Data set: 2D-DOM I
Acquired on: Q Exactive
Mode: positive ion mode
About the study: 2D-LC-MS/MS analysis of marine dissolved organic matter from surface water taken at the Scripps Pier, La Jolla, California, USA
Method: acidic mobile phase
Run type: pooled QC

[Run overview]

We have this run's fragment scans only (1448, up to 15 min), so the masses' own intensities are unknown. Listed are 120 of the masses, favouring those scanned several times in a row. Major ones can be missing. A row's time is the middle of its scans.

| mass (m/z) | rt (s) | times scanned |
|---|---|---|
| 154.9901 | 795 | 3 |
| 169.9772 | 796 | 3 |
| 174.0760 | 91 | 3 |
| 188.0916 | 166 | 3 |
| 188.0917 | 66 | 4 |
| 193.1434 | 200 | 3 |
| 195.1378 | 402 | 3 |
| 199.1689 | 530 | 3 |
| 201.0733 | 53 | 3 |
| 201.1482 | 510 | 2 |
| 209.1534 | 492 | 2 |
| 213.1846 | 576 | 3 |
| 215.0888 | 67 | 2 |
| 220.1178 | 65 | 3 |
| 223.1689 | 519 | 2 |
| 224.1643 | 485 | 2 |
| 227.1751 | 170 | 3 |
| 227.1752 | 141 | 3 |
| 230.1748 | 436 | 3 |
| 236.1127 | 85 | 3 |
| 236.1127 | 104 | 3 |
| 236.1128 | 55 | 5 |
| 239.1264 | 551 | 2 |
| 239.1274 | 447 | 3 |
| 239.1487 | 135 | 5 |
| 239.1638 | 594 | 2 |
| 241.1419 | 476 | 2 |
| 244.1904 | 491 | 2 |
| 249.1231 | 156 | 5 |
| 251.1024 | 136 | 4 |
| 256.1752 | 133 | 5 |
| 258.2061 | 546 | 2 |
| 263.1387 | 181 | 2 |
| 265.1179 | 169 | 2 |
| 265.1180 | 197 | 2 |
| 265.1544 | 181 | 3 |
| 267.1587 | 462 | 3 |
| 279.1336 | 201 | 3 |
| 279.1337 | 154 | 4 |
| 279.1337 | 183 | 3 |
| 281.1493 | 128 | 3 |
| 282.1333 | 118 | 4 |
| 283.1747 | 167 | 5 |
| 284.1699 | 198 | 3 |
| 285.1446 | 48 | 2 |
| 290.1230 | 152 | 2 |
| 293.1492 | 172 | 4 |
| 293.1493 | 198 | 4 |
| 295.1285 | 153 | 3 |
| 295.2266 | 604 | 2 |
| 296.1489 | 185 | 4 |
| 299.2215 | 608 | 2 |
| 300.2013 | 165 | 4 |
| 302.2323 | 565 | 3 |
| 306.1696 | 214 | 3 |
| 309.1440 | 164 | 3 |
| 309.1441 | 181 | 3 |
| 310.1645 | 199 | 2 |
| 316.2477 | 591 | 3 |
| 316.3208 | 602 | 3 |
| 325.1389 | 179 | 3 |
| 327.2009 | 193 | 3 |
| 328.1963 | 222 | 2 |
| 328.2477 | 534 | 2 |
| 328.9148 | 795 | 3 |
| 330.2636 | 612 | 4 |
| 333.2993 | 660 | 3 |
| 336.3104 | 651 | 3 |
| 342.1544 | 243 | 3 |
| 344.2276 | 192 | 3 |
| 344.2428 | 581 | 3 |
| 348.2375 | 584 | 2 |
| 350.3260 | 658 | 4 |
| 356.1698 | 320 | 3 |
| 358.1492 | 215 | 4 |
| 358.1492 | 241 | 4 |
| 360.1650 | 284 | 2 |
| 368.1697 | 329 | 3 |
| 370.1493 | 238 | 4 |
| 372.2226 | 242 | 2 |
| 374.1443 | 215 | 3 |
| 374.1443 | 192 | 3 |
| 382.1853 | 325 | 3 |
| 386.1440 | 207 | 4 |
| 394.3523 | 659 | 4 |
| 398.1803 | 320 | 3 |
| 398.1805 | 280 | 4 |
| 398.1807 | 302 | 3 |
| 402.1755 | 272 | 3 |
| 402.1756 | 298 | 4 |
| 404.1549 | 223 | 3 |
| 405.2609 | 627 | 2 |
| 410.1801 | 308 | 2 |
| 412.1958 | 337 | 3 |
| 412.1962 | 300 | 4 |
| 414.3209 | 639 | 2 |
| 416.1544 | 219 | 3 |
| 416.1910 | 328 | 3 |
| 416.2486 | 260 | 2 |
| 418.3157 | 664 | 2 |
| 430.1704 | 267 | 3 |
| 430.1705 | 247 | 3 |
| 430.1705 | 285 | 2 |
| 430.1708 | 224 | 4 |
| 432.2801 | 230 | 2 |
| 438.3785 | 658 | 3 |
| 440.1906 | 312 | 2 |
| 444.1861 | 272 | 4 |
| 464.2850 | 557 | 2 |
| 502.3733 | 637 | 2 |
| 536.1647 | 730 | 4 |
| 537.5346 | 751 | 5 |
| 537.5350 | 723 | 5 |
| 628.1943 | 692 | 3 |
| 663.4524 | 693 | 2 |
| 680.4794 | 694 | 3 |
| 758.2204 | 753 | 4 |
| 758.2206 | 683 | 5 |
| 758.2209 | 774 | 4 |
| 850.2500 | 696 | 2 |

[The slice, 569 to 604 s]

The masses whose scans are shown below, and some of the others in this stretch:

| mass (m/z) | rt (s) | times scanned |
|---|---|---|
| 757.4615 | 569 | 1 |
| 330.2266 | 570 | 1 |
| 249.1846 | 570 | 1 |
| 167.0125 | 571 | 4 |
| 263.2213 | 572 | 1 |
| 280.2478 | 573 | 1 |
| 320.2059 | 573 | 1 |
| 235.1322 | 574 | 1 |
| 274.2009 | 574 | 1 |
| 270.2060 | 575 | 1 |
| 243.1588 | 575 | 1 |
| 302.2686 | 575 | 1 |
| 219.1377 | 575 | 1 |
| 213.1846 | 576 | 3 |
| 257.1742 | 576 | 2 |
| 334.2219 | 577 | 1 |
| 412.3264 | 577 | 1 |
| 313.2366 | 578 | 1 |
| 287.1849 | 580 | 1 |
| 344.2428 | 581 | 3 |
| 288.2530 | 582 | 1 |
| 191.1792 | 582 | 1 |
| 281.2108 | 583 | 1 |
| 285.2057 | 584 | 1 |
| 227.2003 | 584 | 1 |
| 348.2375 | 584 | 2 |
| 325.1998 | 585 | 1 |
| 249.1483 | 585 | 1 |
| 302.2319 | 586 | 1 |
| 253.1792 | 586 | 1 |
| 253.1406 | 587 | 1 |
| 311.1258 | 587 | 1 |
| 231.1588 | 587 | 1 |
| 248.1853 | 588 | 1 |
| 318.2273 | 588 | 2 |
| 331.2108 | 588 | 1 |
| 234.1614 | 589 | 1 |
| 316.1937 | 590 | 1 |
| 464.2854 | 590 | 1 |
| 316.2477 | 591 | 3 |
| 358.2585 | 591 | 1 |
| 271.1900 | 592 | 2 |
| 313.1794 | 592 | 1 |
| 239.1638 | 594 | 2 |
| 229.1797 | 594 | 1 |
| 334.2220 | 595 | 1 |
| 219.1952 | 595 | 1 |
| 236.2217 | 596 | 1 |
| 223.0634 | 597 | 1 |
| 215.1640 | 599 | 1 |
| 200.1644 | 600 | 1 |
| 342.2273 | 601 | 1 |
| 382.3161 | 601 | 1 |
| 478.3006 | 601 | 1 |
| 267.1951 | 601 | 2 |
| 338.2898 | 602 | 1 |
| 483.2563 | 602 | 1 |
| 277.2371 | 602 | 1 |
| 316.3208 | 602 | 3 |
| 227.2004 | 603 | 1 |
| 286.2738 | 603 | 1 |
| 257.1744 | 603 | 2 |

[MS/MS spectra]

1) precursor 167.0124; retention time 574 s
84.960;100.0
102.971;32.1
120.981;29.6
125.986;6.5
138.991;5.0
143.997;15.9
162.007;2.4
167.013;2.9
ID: Reads as inorganic or metal-containing ion.

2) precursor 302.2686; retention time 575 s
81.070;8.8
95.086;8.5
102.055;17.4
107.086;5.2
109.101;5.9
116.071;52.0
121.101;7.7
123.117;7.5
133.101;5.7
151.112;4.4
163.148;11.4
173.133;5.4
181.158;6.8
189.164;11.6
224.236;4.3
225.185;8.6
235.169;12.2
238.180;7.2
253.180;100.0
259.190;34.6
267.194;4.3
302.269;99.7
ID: Ion formula probably C17H36NO3+.

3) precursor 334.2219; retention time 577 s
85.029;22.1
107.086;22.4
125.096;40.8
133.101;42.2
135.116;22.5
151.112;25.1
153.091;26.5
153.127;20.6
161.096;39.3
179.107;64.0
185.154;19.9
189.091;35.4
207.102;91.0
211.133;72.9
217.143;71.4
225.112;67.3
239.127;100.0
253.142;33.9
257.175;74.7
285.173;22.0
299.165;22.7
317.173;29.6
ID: Ion C16H32NO6+, likely [M+NH4]+ of C16H28O6; structure open. This scan alone may not settle the call.
Annotated peaks:
  257.175 = C14H25O4+ (C2H7NO2 lost)
  239.127 = C13H19O4+
  217.143 = C11H21O4+
  185.154 = C11H21O2+
  179.107 = C11H15O2+
  161.096 = C11H13O+
  153.127 = C10H17O+
  153.091 = C9H13O2+
  151.112 = C10H15O+
  135.116 = C10H15+
  133.101 = C10H13+
  125.096 = C8H13O+
  107.086 = C8H11+
  85.029 = C4H5O2+

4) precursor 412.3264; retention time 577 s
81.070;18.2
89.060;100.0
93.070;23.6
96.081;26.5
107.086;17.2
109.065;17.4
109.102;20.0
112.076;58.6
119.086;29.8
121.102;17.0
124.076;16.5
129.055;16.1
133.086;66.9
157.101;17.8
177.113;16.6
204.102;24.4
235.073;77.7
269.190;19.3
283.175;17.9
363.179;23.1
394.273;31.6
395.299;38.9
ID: The ion is C20H46NO7+. Class: Organooxygen compounds. This scan alone may not settle the call.
Annotated peaks:
  283.175 = C12H27O7+
  177.113 = C8H17O4+
  157.101 = C12H13+
  133.086 = C6H13O3+
  129.055 = C6H9O3+
  121.102 = C9H13+
  119.086 = C9H11+
  109.102 = C8H13+
  109.065 = C7H9O+
  107.086 = C8H11+
  93.070 = C7H9+
  89.060 = C4H9O2+
  81.070 = C6H9+

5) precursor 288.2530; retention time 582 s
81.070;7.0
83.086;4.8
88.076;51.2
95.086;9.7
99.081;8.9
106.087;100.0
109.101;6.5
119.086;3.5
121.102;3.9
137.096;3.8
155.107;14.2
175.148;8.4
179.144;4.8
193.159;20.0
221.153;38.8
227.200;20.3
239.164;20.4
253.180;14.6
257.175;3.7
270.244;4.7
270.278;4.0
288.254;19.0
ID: Tentatively Lauryl diethanolamide, CCCCCCCCCCCC(=O)N(CCO)CCO or a related isomer (C16H33NO3, [M+H]+).
Annotated peaks:
  288.254 = precursor
  270.244 = C16H32NO2+ (H2O lost)
  227.200 = C14H27O2+ (C2H7NO lost)
  193.159 = C13H21O+
  175.148 = C13H19+
  155.107 = C9H15O2+
  109.101 = C8H13+
  106.087 = C4H12NO2+
  99.081 = C6H11O+
  95.086 = C7H11+
  88.076 = C4H10NO+
  83.086 = C6H11+
  81.070 = C6H9+

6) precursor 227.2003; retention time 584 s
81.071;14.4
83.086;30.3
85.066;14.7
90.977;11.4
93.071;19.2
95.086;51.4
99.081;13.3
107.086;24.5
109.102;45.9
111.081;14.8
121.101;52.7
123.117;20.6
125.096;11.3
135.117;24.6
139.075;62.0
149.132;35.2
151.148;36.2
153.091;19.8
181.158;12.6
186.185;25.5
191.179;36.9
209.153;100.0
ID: The ion is C14H27O2+.
Annotated peaks:
  191.179 = C14H23+ (2 H2O lost)
  181.158 = C12H21O+ (C2H6O lost)
  151.148 = C11H19+ (C3H8O2 lost)
  149.132 = C11H17+
  125.096 = C8H13O+
  123.117 = C9H15+
  121.101 = C9H13+
  111.081 = C7H11O+
  109.102 = C8H13+
  107.086 = C8H11+
  99.081 = C6H11O+
  95.086 = C7H11+
  93.071 = C7H9+
  85.066 = C5H9O+
  83.086 = C6H11+
  81.071 = C6H9+

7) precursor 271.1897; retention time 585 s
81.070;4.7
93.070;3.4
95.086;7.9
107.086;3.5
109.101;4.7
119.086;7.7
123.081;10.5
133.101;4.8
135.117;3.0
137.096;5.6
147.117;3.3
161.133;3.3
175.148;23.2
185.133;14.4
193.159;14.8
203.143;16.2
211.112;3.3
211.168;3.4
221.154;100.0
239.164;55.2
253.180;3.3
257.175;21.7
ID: A weak lead: FA 14:2;O2 methyl ester, C15H26O4, [M+H]+.
Annotated peaks:
  257.175 = C14H25O4+ (CH2 lost)
  239.164 = C14H23O3+ (CH4O lost)
  221.154 = C14H21O2+
  203.143 = C14H19O+
  193.159 = C13H21O+ (C2H6O3 lost)
  185.133 = C14H17+
  175.148 = C13H19+
  137.096 = C9H13O+
  133.101 = C10H13+
  123.081 = C8H11O+
  119.086 = C9H11+
  109.101 = C8H13+
  95.086 = C7H11+
  81.070 = C6H9+

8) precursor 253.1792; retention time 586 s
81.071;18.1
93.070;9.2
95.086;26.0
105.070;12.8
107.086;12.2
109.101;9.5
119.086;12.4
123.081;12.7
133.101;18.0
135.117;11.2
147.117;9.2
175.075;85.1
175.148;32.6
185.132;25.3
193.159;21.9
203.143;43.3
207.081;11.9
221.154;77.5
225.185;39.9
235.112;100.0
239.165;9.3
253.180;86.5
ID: The ion is C15H25O3+.
Annotated peaks:
  253.180 = precursor
  239.165 = C14H23O3+ (CH2 lost)
  225.185 = C14H25O2+ (CO lost)
  221.154 = C14H21O2+ (CH4O lost)
  203.143 = C14H19O+
  193.159 = C13H21O+ (C2H4O2 lost)
  185.132 = C14H17+
  175.148 = C13H19+ (C2H6O3 lost)
  147.117 = C11H15+
  135.117 = C10H15+
  133.101 = C10H13+
  123.081 = C8H11O+
  119.086 = C9H11+
  109.101 = C8H13+
  107.086 = C8H11+
  105.070 = C8H9+
  95.086 = C7H11+
  93.070 = C7H9+
  81.071 = C6H9+

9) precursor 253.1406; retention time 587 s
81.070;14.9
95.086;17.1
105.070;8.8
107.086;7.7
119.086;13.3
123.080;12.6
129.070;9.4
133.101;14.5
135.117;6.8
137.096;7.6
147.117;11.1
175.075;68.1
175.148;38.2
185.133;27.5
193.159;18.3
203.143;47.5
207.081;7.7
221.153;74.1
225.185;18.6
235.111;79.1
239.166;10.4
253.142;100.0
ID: Ion formula probably C12H22NaO4+. Some main peaks are unassigned, so the spectrum may be mixed.

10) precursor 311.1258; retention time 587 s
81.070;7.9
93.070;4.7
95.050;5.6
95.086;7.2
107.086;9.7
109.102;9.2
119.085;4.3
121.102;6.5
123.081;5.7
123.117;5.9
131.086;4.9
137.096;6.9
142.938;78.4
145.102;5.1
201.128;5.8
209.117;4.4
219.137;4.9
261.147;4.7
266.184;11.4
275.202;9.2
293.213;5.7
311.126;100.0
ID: Low-mass fragments fit 145.102 C11H13+, 131.086 C10H11+, 123.117 C9H15+, 123.081 C8H11O+, 121.102 C9H13+, 119.085 C9H11+, 109.102 C8H13+, 107.086 C8H11+, 95.086 C7H11+, 95.050 C6H7O+, 93.070 C7H9+, 81.070 C6H9+. No confident formula. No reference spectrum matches.

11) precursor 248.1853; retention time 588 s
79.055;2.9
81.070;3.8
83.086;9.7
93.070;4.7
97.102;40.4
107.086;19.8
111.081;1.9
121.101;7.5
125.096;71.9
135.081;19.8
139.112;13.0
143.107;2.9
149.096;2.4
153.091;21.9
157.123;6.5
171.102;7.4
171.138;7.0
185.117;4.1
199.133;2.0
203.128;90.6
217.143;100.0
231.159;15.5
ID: Tentatively 9-O-ethyl 1-O-methyl nonanedioate, CCOC(=O)CCCCCCCC(=O)OC or a related isomer (C12H22O4, [M+NH4]+). Class: Fatty Acyls.
Annotated peaks:
  231.159 = C12H23O4+ (NH3 lost)
  217.143 = C11H21O4+ (CH5N lost)
  203.128 = C10H19O4+ (C2H7N lost)
  185.117 = C10H17O3+
  171.138 = C10H19O2+ (C2H7NO2 lost)
  171.102 = C9H15O3+
  157.123 = C9H17O2+ (C3H9NO2 lost)
  153.091 = C9H13O2+
  139.112 = C9H15O+
  135.081 = C9H11O+
  125.096 = C8H13O+
  121.101 = C9H13+
  107.086 = C8H11+
  97.102 = C7H13+
  93.070 = C7H9+
  83.086 = C6H11+
Possible structures for C12H22O4 [M+NH4]+ (probability):
  9-O-ethyl 1-O-methyl nonanedioate, CCOC(=O)CCCCCCCC(=O)OC 0.22
  10-ethoxy-10-oxodecanoic acid, CCOC(=O)CCCCCCCCC(=O)O 0.05
  none of these 0.73

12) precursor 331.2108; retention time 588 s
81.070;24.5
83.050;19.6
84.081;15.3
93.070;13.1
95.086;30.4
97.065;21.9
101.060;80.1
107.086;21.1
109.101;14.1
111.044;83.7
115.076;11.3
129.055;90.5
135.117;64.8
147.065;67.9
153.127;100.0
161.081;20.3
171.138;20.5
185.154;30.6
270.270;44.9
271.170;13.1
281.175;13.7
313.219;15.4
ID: Mass differences fit C6H10O4 to 185.154. Low-mass fragments fit 171.138 C10H19O2+, 161.081 C7H13O4+, 153.127 C10H17O+, 135.117 C10H15+, 129.055 C6H9O3+, 115.076 C6H11O2+, 111.044 C6H7O2+, 109.101 C8H13+, 107.086 C8H11+, 101.060 C5H9O2+, 97.065 C6H9O+, 95.086 C7H11+, 93.070 C7H9+, 84.081 C5H10N+, 83.050 C5H7O+, 81.070 C6H9+. Often a marker: 84.081 (lysine or pipecolate immonium); isomers are possible. No confident formula. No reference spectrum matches.

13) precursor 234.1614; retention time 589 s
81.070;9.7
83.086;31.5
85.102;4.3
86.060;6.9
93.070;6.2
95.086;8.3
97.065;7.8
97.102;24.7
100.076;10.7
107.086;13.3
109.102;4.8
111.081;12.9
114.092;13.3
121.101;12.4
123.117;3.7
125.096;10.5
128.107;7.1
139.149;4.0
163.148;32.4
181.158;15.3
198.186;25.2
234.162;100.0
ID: Ion formula probably C12H25ClNO+. This scan alone may not settle the call.
Annotated peaks:
  234.162 = precursor
  198.186 = C12H24NO+ (HCl lost)
  139.149 = C10H19+ (C2H6ClNO lost)
  128.107 = C7H14NO+
  125.096 = C8H13O+
  123.117 = C9H15+
  121.101 = C9H13+
  114.092 = C6H12NO+
  111.081 = C7H11O+
  109.102 = C8H13+
  107.086 = C8H11+
  100.076 = C5H10NO+
  97.102 = C7H13+
  97.065 = C6H9O+
  95.086 = C7H11+
  93.070 = C7H9+
  86.060 = C4H8NO+
  85.102 = C6H13+
  83.086 = C6H11+
  81.070 = C6H9+

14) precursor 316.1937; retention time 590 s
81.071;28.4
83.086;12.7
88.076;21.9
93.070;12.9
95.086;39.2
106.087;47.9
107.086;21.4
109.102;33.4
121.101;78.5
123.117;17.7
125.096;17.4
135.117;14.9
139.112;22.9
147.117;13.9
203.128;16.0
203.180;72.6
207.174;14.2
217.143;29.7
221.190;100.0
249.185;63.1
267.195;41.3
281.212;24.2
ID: Candidate ion formulas, none certain: C16H30NO3S+, score 0.75. Top candidate: [M+H]+ of C16H29NO3S. Assuming C16H30NO3S+: fragments: 267.195 C16H27O3+, 249.185 C16H25O2+, 221.190 C15H25O+, 207.174 C14H23O+, 203.180 C15H23+, 147.117 C11H15+, 139.112 C9H15O+, 135.117 C10H15+, 125.096 C8H13O+, 123.117 C9H15+, 121.101 C9H13+, 109.102 C8H13+, 107.086 C8H11+, 106.087 C4H12NO2+, 95.086 C7H11+, 93.070 C7H9+, 88.076 C4H10NO+, 83.086 C6H11+, 81.071 C6H9+. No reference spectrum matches.

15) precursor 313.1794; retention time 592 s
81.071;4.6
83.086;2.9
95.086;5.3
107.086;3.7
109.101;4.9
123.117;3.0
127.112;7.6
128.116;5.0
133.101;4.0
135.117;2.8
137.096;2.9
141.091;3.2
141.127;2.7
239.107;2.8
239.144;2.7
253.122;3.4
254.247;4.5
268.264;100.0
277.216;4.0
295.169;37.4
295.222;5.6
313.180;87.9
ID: The ion is C20H25O3+.

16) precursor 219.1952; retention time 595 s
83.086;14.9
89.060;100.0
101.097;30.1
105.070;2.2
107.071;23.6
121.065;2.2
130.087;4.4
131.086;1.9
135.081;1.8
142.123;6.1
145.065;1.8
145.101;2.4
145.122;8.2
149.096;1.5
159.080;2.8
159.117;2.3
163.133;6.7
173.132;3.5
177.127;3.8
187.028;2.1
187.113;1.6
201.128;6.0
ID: Tentatively 1-[2-(2-butoxyethoxy)ethoxy]butane, CCCCOCCOCCOCCCC or a related isomer (C12H26O3, [M+H]+). Class: Organooxygen compounds.
Annotated peaks:
  163.133 = C8H19O3+ (C4H8 lost)
  145.122 = C8H17O2+ (C4H10O lost)
  107.071 = C4H11O3+
  101.097 = C6H13O+
  83.086 = C6H11+

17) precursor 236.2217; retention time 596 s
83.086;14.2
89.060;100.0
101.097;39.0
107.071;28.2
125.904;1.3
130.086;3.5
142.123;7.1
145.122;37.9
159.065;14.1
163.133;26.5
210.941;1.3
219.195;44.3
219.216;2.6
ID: Elutes with scan 16, and together they fit one molecule, C12H26O3, as [M+H]+ there and [M+NH4]+ here. [M+NH4]+ of C12H26O3, probably 1-[2-(2-butoxyethoxy)ethoxy]butane, CCCCOCCOCCOCCCC. Class: Organooxygen compounds.
Annotated peaks:
  219.195 = C12H27O3+ (NH3 lost)
  163.133 = C8H19O3+ (*OCCOCCOCCCC)
  107.071 = C4H11O3+
  101.097 = C6H13O+ (*CCOCCCC)
  83.086 = C6H11+
Possible structures for C12H26O3 [M+NH4]+ (probability):
  1-[2-(2-butoxyethoxy)ethoxy]butane, CCCCOCCOCCOCCCC 0.80
  none of these 0.20

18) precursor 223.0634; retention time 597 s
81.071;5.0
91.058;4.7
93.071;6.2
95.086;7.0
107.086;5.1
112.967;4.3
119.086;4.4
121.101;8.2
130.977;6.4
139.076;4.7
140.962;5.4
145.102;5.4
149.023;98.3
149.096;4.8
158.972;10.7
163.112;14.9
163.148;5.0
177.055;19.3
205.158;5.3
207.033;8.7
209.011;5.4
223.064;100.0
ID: Low-mass fragments fit 107.086 C8H11+, 95.086 C7H11+, 93.071 C7H9+, 81.071 C6H9+. No confident formula. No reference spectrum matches.

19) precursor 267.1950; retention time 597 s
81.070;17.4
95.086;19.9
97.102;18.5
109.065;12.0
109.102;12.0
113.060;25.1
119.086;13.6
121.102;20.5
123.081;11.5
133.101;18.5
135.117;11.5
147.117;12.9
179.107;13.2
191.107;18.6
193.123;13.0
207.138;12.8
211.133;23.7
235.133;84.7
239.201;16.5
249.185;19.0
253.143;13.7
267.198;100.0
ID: Mass differences fit H2O to 249.185, CO to 239.201, C4H8 to 211.133. Low-mass fragments fit 147.117 C11H15+, 135.117 C10H15+, 133.101 C10H13+, 123.081 C8H11O+, 121.102 C9H13+, 119.086 C9H11+, 113.060 C6H9O2+, 109.102 C8H13+, 109.065 C7H9O+, 97.102 C7H13+, 95.086 C7H11+, 81.070 C6H9+. No confident formula. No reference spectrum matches.

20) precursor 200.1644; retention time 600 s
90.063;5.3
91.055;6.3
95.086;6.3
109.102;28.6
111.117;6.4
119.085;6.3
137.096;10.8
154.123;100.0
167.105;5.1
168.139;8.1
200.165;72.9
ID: Ion C11H22NO2+, likely [M+H]+ of C11H21NO2; structure open.
Annotated peaks:
  200.165 = precursor
  168.139 = C10H18NO+ (CH4O lost)
  154.123 = C9H16NO+ (C2H6O lost)
  137.096 = C9H13O+
  119.085 = C9H11+
  111.117 = C8H15+ (C3H7NO2 lost)
  109.102 = C8H13+ (C3H9NO2 lost)
  95.086 = C7H11+
  91.055 = C7H7+
Possible structures for C11H21NO2 [M+H]+ (probability):
  ethyl 2-[1-(aminomethyl)cyclohexyl]acetate, CCOC(=O)CC1(CN)CCCCC1 0.16
  none of these 0.84

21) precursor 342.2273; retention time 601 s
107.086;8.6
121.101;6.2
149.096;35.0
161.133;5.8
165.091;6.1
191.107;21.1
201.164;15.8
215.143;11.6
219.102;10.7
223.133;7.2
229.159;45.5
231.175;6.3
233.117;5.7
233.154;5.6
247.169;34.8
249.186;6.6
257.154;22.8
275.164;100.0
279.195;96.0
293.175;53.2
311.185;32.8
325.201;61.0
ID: Ion C18H32NO5+, likely [M+NH4]+ of C18H28O5; structure open.
Annotated peaks:
  325.201 = C18H29O5+ (NH3 lost)
  311.185 = C17H27O5+ (CH5N lost)
  293.175 = C17H25O4+
  279.195 = C17H27O3+ (CH5NO2 lost)
  275.164 = C17H23O3+
  257.154 = C17H21O2+
  249.186 = C16H25O2+ (C2H7NO3 lost)
  247.169 = C16H23O2+
  233.154 = C15H21O2+
  231.175 = C16H23O+
  229.159 = C16H21O+
  223.133 = C13H19O3+
  215.143 = C15H19O+
  201.164 = C15H21+
  165.091 = C10H13O2+
  161.133 = C12H17+
  149.096 = C10H13O+
  121.101 = C9H13+
  107.086 = C8H11+

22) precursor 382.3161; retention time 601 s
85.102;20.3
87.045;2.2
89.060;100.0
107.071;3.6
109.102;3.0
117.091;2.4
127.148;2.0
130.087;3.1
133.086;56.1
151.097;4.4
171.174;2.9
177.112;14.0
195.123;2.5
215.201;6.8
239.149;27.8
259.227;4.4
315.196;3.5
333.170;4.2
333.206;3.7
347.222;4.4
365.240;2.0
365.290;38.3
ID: Ion C19H44NO6+, likely [M+NH4]+ of C19H40O6; structure open. Class: Organooxygen compounds.
Annotated peaks:
  365.290 = C19H41O6+ (NH3 lost)
  239.149 = C10H23O6+
  177.112 = C8H17O4+
  151.097 = C6H15O4+
  133.086 = C6H13O3+
  89.060 = C4H9O2+
  85.102 = C6H13+

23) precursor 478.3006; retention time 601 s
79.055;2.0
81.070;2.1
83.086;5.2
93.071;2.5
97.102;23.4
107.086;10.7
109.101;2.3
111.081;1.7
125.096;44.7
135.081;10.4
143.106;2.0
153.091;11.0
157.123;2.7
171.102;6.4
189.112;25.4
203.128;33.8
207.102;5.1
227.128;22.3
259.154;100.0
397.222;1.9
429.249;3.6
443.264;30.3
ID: Ion formula probably C23H44NO9+.
Annotated peaks:
  443.264 = C23H39O8+ (H2O + NH3 lost)
  259.154 = C13H23O5+
  227.128 = C12H19O4+
  207.102 = C12H15O3+
  203.128 = C10H19O4+
  189.112 = C9H17O4+
  171.102 = C9H15O3+
  153.091 = C9H13O2+
  135.081 = C9H11O+
  125.096 = C8H13O+
  107.086 = C8H11+
  97.102 = C7H13+
  83.086 = C6H11+

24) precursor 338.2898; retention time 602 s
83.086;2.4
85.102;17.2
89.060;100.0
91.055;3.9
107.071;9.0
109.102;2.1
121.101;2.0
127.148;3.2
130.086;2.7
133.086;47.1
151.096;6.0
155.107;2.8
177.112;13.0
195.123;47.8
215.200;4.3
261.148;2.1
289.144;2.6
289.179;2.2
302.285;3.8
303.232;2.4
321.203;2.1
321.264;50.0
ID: Ion C17H40NO5+, likely [M+NH4]+ of C17H36O5; structure open. Class: Organooxygen compounds.
Annotated peaks:
  321.264 = C17H37O5+ (NH3 lost)
  195.123 = C8H19O5+
  151.096 = C6H15O4+
  107.071 = C4H11O3+
  85.102 = C6H13+
Possible structures for C17H36O5 [M+NH4]+ (probability):
  2-[2-[2-(2-nonoxyethoxy)ethoxy]ethoxy]ethanol, CCCCCCCCCOCCOCCOCCOCCO 0.34
  2-[2-[2-[2-(7-methyloctoxy)ethoxy]ethoxy]ethoxy]ethanol, CC(C)CCCCCCOCCOCCOCCOCCO 0.06
  none of these 0.60

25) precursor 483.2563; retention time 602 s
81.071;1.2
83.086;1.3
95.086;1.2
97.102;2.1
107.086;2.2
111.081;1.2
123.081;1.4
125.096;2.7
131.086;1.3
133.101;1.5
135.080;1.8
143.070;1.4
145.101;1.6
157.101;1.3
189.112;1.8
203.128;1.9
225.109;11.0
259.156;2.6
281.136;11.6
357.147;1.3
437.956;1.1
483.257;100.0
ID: Ion C23H40NaO9+, likely [M+Na]+ of C23H40O9; structure open.
Annotated peaks:
  483.257 = precursor
  281.136 = C13H22NaO5+
  225.109 = C10H18NaO4+
  203.128 = C10H19O4+
  189.112 = C9H17O4+
  157.101 = C12H13+
  145.101 = C11H13+
  143.070 = C7H11O3+
  135.080 = C9H11O+
  133.101 = C10H13+
  131.086 = C10H11+
  125.096 = C8H13O+
  123.081 = C8H11O+
  111.081 = C7H11O+
  107.086 = C8H11+
  97.102 = C7H13+
  95.086 = C7H11+
  83.086 = C6H11+
  81.071 = C6H9+

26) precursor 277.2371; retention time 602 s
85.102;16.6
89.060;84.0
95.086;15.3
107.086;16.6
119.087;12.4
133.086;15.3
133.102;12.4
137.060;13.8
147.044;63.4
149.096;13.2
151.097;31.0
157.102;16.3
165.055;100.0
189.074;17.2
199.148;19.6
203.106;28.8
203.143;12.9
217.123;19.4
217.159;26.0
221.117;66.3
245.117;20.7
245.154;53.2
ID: The ion is C15H33O4+. This scan alone may not settle the call. Some main peaks are unassigned, so the spectrum may be mixed.

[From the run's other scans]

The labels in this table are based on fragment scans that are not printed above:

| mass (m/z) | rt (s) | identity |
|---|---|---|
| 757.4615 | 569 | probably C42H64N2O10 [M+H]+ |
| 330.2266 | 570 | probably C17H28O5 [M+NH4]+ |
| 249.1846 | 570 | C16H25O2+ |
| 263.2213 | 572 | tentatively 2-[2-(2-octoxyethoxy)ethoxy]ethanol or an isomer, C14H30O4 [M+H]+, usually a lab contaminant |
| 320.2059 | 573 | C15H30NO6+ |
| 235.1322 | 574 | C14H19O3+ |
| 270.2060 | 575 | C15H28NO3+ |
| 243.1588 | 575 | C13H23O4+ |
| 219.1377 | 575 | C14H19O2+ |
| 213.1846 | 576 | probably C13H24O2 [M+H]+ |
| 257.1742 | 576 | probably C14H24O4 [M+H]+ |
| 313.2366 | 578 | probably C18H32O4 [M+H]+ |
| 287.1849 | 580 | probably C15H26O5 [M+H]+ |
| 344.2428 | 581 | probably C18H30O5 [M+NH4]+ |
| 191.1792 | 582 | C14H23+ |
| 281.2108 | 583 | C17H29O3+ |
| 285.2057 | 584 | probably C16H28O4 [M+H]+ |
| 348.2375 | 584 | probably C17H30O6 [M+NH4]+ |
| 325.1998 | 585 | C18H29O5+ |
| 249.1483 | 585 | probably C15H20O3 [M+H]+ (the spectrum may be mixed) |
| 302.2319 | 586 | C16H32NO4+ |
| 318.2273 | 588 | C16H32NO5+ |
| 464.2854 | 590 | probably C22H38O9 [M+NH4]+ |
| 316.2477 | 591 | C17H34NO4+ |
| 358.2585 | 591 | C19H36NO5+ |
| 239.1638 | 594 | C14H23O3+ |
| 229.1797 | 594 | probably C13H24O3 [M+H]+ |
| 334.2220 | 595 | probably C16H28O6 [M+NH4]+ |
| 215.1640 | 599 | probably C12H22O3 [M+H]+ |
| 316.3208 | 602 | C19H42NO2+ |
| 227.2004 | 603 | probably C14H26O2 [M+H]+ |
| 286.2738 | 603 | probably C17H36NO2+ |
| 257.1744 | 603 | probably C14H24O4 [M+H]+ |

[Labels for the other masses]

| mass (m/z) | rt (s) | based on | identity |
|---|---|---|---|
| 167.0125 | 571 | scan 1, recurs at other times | probably an inorganic or metal-containing ion (perhaps background, or a peak's tail) |
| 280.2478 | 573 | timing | probably [M+NH4]+ of the molecule that gives 263.2213 (tentatively 2-[2-(2-octoxyethoxy)ethoxy]ethanol or an isomer), usually a lab contaminant |
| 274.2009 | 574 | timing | probably [M+NH4]+ of the molecule that gives 257.1742 (C14H24O4) |
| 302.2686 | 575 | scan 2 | tentatively C17H36NO3+ |
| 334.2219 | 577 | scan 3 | probably C16H28O6 [M+NH4]+ |
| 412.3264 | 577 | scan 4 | probably C20H46NO7+ |
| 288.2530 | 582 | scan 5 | tentatively Lauryl diethanolamide or an isomer, C16H33NO3 [M+H]+, usually a lab contaminant |
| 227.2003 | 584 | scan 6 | C14H27O2+ |
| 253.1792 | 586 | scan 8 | C15H25O3+ |
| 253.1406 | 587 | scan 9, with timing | probably [M+Na]+ of the molecule that gives 248.1853 (tentatively 9-O-ethyl 1-O-methyl nonanedioate or an isomer) |
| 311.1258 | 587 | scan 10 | not assigned |
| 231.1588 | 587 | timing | probably [M+H]+ of the molecule that gives 248.1853 (tentatively 9-O-ethyl 1-O-methyl nonanedioate or an isomer) |
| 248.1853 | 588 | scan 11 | tentatively 9-O-ethyl 1-O-methyl nonanedioate or an isomer, C12H22O4 [M+NH4]+ |
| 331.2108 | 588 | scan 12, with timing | probably [M+H]+ of the molecule that gives 348.2375 (C17H30O6) |
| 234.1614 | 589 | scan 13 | tentatively C12H25ClNO+ |
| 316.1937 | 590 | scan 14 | not assigned |
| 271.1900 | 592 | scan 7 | tentatively FA 14:2;O2 methyl ester, C15H26O4 [M+H]+ |
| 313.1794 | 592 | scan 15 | probably C20H25O3+ |
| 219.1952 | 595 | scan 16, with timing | probably [M+H]+ of the molecule that gives 236.2217 (likely 1-[2-(2-butoxyethoxy)ethoxy]butane), usually a lab contaminant |
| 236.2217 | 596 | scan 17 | likely 1-[2-(2-butoxyethoxy)ethoxy]butane, C12H26O3 [M+NH4]+, usually a lab contaminant |
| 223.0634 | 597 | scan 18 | not assigned |
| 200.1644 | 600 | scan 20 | probably C11H21NO2 [M+H]+ |
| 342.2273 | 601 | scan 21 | probably C18H28O5 [M+NH4]+ |
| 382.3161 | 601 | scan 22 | probably C19H40O6 [M+NH4]+ |
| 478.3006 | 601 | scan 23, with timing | probably [M+NH4]+ of the molecule that gives 483.2563 (C23H40O9) |
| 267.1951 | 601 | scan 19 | not assigned |
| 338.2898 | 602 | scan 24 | probably C17H36O5 [M+NH4]+ |
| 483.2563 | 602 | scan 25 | probably C23H40O9 [M+Na]+ |
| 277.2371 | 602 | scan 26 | probably C15H33O4+ (the spectrum may be mixed) |

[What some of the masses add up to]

- At 572 s, 2 masses probably come from one molecule, tentatively 2-[2-(2-octoxyethoxy)ethoxy]ethanol or an isomer (C14H30O4), usually a lab contaminant: 263.2213 [M+H]+ and 280.2478 [M+NH4]+.
- At 576 s, 2 masses probably come from one molecule, C14H24O4: 257.1742 [M+H]+ and 274.2009 [M+NH4]+.
- At 584 s, 2 masses probably come from one molecule, C17H30O6: 348.2375 [M+NH4]+ and 331.2108 [M+H]+.
- At 588 s, 3 masses probably come from one molecule, tentatively 9-O-ethyl 1-O-methyl nonanedioate or an isomer (C12H22O4): 248.1853 [M+NH4]+, 231.1588 [M+H]+ and 253.1406 [M+Na]+.
- At 596 s, 2 masses probably come from one molecule, likely 1-[2-(2-butoxyethoxy)ethoxy]butane (C12H26O3), usually a lab contaminant: 236.2217 [M+NH4]+ and 219.1952 [M+H]+.
- At 602 s, 2 masses probably come from one molecule, C23H40O9: 483.2563 [M+Na]+ and 478.3006 [M+NH4]+.